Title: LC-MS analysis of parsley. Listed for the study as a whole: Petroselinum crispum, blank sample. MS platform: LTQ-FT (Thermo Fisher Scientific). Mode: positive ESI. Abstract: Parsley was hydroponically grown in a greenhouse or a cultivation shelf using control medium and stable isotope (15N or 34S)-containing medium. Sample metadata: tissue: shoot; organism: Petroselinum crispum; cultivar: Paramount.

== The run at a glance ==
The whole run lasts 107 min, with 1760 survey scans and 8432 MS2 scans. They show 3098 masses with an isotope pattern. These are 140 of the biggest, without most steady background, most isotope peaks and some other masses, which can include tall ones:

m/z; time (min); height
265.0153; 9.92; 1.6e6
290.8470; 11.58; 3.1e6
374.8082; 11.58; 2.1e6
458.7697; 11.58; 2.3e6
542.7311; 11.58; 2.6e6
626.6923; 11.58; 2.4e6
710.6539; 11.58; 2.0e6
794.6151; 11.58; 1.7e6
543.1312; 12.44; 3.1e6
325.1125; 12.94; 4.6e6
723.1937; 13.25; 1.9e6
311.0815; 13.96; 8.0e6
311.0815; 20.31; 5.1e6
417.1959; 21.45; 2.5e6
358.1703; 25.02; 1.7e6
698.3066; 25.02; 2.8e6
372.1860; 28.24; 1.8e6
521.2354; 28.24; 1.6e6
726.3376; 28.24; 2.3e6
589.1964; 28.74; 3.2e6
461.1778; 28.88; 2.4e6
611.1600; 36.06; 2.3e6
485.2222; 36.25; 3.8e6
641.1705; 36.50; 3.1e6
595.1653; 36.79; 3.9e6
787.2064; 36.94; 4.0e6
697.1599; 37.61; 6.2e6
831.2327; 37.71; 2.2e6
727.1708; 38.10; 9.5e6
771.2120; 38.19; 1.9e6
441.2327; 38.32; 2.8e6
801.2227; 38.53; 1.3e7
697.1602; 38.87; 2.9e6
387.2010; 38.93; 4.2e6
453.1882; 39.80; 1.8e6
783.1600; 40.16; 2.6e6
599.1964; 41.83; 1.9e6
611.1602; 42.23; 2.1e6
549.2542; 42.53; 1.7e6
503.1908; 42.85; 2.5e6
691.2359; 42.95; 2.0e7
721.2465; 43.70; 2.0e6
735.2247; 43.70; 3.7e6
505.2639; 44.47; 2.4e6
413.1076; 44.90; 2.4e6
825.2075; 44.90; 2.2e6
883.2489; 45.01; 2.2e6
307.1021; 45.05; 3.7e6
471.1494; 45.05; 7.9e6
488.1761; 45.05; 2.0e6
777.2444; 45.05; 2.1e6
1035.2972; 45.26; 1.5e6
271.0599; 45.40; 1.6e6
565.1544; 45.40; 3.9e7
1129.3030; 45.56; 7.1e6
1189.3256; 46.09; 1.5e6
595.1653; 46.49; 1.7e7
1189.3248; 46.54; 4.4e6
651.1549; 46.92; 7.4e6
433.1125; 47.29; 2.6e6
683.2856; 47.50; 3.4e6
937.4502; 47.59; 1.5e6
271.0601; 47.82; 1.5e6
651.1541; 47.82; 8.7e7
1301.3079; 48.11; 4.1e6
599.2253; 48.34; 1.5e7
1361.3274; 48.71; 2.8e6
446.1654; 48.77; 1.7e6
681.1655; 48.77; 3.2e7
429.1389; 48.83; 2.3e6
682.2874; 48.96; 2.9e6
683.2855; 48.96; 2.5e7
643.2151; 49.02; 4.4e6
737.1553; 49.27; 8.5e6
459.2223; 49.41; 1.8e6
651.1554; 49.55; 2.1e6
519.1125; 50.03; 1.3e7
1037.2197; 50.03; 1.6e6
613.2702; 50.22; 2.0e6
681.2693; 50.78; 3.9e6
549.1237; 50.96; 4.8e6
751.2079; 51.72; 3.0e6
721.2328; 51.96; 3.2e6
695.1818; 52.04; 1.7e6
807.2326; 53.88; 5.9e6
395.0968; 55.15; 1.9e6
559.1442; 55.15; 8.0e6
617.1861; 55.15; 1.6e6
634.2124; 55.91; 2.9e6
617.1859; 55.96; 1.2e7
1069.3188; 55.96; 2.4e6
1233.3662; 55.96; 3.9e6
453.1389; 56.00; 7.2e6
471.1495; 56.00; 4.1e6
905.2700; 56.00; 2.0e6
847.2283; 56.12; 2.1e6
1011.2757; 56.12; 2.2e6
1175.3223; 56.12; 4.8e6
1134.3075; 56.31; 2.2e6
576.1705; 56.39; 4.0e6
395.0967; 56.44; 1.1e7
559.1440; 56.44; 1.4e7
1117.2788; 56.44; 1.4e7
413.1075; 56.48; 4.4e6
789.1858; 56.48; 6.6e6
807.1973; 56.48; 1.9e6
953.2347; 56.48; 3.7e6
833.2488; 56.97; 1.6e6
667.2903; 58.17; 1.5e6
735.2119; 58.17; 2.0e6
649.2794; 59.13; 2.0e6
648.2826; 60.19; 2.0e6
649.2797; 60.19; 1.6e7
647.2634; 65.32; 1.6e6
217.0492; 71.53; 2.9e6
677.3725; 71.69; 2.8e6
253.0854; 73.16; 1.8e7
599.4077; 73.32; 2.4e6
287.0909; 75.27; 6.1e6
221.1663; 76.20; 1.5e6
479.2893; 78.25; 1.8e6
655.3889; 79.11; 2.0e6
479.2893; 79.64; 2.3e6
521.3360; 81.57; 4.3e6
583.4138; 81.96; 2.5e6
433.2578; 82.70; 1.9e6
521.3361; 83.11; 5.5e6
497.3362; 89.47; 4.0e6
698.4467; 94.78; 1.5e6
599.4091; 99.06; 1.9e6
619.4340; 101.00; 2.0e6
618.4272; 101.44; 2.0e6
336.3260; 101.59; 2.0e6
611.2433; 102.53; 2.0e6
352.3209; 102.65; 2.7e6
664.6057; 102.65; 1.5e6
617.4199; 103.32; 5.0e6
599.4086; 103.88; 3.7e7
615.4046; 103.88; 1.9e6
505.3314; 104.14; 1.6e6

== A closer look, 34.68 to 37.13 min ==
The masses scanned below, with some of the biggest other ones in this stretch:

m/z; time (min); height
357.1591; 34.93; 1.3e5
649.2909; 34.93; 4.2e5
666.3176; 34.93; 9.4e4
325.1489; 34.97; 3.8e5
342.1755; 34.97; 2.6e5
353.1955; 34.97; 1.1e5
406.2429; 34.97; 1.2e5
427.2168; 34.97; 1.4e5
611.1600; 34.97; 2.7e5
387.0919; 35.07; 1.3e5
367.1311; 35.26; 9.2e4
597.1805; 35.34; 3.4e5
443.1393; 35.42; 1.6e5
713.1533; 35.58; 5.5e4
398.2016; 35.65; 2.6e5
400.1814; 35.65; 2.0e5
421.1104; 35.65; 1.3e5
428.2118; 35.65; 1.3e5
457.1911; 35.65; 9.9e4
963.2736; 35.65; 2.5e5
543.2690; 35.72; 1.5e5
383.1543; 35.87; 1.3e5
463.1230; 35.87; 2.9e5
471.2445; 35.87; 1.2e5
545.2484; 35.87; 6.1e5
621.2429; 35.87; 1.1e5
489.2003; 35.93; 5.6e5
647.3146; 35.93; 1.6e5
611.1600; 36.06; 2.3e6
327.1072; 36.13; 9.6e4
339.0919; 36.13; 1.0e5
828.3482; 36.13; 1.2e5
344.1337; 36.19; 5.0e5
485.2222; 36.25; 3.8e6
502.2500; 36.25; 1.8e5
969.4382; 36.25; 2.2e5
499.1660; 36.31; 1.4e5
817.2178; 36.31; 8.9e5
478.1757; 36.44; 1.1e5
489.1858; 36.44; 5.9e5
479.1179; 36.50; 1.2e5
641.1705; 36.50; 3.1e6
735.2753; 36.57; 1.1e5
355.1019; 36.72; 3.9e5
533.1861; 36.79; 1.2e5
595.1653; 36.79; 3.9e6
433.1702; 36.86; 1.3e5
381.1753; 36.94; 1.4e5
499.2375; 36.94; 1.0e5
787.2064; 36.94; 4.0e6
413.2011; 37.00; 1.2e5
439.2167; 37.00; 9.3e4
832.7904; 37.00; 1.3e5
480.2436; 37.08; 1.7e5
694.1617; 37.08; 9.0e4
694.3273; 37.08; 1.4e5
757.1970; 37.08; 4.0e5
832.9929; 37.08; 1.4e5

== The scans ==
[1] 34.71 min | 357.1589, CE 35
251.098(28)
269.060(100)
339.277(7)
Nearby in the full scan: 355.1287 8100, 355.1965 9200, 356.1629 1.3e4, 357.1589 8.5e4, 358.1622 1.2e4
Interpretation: Candidate ion formulas, none certain: C23H21N2O2+, score 0.11.

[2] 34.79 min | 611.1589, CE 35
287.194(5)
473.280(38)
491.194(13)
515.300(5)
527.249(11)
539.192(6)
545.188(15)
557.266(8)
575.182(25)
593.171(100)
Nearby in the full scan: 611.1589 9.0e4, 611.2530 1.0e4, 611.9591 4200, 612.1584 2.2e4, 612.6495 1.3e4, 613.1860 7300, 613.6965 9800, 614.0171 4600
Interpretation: Best ion formula, uncertain: C27H31O16+. This scan alone may not settle the call. Much of the strong signal is not assigned to this ion.

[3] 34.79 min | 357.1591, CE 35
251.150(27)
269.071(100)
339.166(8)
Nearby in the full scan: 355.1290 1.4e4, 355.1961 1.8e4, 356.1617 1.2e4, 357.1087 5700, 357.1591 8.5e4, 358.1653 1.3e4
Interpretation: Candidate ion formulas, none certain: C15H25N4O4S+, score 0.09.

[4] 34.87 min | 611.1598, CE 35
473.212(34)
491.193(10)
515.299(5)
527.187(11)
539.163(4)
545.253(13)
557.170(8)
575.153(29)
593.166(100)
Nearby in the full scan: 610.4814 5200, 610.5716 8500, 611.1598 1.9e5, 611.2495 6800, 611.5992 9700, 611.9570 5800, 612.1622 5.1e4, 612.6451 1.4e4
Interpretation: Best ion formula, uncertain: C27H31O16+. This scan alone may not settle the call. Much of the strong signal is not assigned to this ion.

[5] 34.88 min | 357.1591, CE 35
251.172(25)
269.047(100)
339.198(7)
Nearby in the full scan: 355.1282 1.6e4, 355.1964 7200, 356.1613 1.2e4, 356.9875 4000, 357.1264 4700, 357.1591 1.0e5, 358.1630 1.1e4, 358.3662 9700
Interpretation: Candidate ion formulas, none certain: C23H21N2O2+, score 0.16; C15H25N4O4S+, score 0.14.

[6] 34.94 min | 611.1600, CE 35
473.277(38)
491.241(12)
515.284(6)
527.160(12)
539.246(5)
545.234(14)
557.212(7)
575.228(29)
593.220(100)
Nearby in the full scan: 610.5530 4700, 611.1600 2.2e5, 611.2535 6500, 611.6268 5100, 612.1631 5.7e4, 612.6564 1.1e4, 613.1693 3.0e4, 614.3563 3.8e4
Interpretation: Best ion formula, uncertain: C27H31O16+. Much of the strong signal is not assigned to this ion.

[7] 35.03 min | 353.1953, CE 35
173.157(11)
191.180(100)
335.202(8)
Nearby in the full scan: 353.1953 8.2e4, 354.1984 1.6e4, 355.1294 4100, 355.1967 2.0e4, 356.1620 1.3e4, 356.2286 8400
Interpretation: Candidate ion formulas, none certain: C19H29O6+, score 0.26.

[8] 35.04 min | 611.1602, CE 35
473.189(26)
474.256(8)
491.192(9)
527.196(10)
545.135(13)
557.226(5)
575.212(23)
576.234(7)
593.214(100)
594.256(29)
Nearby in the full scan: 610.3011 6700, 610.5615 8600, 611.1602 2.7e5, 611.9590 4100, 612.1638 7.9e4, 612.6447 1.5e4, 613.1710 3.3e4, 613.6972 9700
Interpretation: Best ion formula, uncertain: C27H31O16+. This scan alone may not settle the call. Much of the strong signal is not assigned to this ion.

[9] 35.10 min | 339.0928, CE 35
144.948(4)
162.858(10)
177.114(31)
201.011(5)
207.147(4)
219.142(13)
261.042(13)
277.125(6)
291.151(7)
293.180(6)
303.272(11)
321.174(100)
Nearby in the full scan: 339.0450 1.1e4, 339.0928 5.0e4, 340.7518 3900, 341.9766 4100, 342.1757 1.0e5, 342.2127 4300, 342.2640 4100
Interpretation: Best ion formula, uncertain: C12H19O11+. This scan alone may not settle the call. Much of the strong signal is not assigned to this ion.

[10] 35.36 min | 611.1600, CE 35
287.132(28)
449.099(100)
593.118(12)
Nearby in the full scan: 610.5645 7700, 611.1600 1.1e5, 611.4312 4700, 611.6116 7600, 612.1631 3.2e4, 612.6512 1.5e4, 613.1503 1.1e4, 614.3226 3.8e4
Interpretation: The ion is C27H31O16+. This scan alone may not settle the call. Much of the strong signal is not assigned to this ion.

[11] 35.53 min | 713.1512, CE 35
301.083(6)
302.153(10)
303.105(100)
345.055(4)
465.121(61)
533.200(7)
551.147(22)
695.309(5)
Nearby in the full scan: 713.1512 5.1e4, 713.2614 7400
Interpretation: Candidate ion formulas, none certain: C25H33N2O22+, score 0.25.

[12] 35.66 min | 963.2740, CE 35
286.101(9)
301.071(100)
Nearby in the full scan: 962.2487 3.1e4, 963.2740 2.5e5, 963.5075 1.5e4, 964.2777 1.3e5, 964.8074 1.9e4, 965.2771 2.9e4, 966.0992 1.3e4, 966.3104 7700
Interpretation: Ion C44H51O24+, likely [M]+ of C44H51O24; structure open.
Peaks:
301.071: C16H13O6+

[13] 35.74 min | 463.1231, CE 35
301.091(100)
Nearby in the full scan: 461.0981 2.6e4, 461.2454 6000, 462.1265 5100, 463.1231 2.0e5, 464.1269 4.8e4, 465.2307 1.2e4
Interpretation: Best ion formula, uncertain: C22H23O11+.
Peaks:
301.091: C13H17O8+

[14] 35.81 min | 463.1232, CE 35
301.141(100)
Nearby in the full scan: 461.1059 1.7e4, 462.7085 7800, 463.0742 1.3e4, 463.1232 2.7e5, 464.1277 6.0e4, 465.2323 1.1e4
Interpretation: Best ion formula, uncertain: C22H23O11+. This scan alone may not settle the call.

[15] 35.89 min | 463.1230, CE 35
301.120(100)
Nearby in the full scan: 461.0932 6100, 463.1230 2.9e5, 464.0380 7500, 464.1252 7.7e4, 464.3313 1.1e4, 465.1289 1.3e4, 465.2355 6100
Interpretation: Best ion formula, uncertain: C22H23O11+. This scan alone may not settle the call.

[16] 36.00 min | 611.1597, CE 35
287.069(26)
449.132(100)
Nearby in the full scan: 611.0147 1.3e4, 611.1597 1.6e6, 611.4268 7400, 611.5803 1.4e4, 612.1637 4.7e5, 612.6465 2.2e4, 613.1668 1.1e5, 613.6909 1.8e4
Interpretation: Best ion formula, uncertain: C27H31O16+. This scan alone may not settle the call.

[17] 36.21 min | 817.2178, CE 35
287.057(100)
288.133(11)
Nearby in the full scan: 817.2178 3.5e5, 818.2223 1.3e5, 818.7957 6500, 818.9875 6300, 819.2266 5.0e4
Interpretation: Best ion formula, uncertain: C38H41O20+. This scan alone may not settle the call.

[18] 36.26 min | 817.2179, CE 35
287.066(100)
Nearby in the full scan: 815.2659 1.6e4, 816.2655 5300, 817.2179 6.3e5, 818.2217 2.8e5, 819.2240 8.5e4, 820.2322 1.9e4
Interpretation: Best ion formula, uncertain: C38H41O20+. This scan alone may not settle the call. Much of the strong signal is not assigned to this ion.

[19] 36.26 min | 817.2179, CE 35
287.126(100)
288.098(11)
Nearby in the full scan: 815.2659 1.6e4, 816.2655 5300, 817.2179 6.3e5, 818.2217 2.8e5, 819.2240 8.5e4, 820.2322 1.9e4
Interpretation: Best ion formula, uncertain: C38H41O20+. This scan alone may not settle the call.

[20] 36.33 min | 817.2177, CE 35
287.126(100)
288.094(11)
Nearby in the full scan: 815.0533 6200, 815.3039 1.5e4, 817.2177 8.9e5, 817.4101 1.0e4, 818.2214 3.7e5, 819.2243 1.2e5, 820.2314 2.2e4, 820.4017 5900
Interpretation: Best ion formula, uncertain: C38H41O20+. This scan alone may not settle the call.

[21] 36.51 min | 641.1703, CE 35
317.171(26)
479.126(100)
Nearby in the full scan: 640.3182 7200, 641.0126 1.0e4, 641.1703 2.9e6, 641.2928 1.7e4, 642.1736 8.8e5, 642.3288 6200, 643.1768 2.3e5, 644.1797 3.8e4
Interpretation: Best ion formula, uncertain: C28H33O17+.

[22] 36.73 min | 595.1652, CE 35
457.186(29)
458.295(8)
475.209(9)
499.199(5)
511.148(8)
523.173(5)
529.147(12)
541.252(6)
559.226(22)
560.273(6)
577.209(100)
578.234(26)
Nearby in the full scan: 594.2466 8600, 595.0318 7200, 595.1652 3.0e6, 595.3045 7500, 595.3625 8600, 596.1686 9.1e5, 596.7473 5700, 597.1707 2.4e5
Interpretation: Best ion formula, uncertain: C27H31O15+. This scan alone may not settle the call. Much of the strong signal is not assigned to this ion.

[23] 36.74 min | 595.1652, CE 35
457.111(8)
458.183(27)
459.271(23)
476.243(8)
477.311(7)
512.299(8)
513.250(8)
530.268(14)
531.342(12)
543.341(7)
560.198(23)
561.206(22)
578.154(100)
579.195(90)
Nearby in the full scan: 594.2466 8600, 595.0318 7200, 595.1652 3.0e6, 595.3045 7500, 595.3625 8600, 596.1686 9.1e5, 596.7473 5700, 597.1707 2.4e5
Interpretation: Best ion formula, uncertain: C27H31O15+. Much of the strong signal is not assigned to this ion.

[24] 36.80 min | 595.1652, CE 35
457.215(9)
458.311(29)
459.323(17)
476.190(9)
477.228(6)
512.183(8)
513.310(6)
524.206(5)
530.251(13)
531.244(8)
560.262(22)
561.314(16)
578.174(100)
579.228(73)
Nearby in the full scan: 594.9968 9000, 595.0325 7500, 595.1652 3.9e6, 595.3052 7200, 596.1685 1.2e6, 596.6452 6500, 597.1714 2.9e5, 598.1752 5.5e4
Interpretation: Best ion formula, uncertain: C27H31O15+. This scan alone may not settle the call. Much of the strong signal is not assigned to this ion.

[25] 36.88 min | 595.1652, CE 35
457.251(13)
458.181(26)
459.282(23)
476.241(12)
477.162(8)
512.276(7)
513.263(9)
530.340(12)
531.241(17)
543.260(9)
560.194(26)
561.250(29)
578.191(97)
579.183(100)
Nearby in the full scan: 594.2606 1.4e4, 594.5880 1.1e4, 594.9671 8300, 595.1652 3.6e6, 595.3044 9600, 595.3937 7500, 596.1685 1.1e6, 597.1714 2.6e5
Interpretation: Best ion formula, uncertain: C27H31O15+. Much of the strong signal is not assigned to this ion.

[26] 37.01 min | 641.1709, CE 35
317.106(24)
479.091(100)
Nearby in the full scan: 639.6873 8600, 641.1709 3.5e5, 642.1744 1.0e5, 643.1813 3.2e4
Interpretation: Best ion formula, uncertain: C28H33O17+. This scan alone may not settle the call. Much of the strong signal is not assigned to this ion.

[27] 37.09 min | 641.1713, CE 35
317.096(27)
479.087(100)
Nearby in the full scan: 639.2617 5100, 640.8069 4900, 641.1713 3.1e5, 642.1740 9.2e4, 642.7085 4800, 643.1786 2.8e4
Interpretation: Best ion formula, uncertain: C28H33O17+. This scan alone may not settle the call.

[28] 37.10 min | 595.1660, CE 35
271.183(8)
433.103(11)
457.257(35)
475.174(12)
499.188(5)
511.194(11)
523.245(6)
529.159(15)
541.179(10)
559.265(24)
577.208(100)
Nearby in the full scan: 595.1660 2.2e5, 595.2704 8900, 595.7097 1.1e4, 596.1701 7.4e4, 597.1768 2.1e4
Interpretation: Best ion formula, uncertain: C27H31O15+. This scan alone may not settle the call. Much of the strong signal is not assigned to this ion.

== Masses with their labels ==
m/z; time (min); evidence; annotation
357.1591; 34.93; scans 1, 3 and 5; unlabelled
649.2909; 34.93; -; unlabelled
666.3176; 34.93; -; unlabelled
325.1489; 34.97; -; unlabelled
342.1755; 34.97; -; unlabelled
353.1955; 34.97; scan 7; unlabelled
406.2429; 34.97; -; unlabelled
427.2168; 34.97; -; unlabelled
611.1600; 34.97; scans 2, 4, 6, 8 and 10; tentatively C27H31O16+ (the spectrum may be mixed)
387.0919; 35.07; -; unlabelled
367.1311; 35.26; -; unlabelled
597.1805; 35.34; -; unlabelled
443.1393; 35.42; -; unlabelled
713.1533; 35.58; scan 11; unlabelled
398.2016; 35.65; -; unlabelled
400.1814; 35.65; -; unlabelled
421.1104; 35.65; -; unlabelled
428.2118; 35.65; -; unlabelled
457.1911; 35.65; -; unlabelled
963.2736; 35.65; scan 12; probably C44H51O24 [M]+
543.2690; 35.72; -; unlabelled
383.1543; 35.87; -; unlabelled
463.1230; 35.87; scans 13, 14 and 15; tentatively C22H23O11+
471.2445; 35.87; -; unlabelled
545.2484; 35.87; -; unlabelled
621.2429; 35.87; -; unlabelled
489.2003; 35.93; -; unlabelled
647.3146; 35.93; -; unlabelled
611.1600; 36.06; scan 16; tentatively C27H31O16+
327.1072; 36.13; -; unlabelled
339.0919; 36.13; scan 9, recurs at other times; tentatively C12H19O11+ (the spectrum may be mixed) (perhaps background, or a peak's tail)
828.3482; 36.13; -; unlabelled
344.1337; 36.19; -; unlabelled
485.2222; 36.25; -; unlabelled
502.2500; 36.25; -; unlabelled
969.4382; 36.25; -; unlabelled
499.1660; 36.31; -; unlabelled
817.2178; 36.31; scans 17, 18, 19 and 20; tentatively C38H41O20+
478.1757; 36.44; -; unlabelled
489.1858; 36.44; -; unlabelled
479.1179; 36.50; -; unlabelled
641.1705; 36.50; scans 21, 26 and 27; tentatively C28H33O17+
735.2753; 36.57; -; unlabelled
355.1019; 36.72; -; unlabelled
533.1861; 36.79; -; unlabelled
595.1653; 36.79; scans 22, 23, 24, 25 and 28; tentatively C27H31O15+ (the spectrum may be mixed)
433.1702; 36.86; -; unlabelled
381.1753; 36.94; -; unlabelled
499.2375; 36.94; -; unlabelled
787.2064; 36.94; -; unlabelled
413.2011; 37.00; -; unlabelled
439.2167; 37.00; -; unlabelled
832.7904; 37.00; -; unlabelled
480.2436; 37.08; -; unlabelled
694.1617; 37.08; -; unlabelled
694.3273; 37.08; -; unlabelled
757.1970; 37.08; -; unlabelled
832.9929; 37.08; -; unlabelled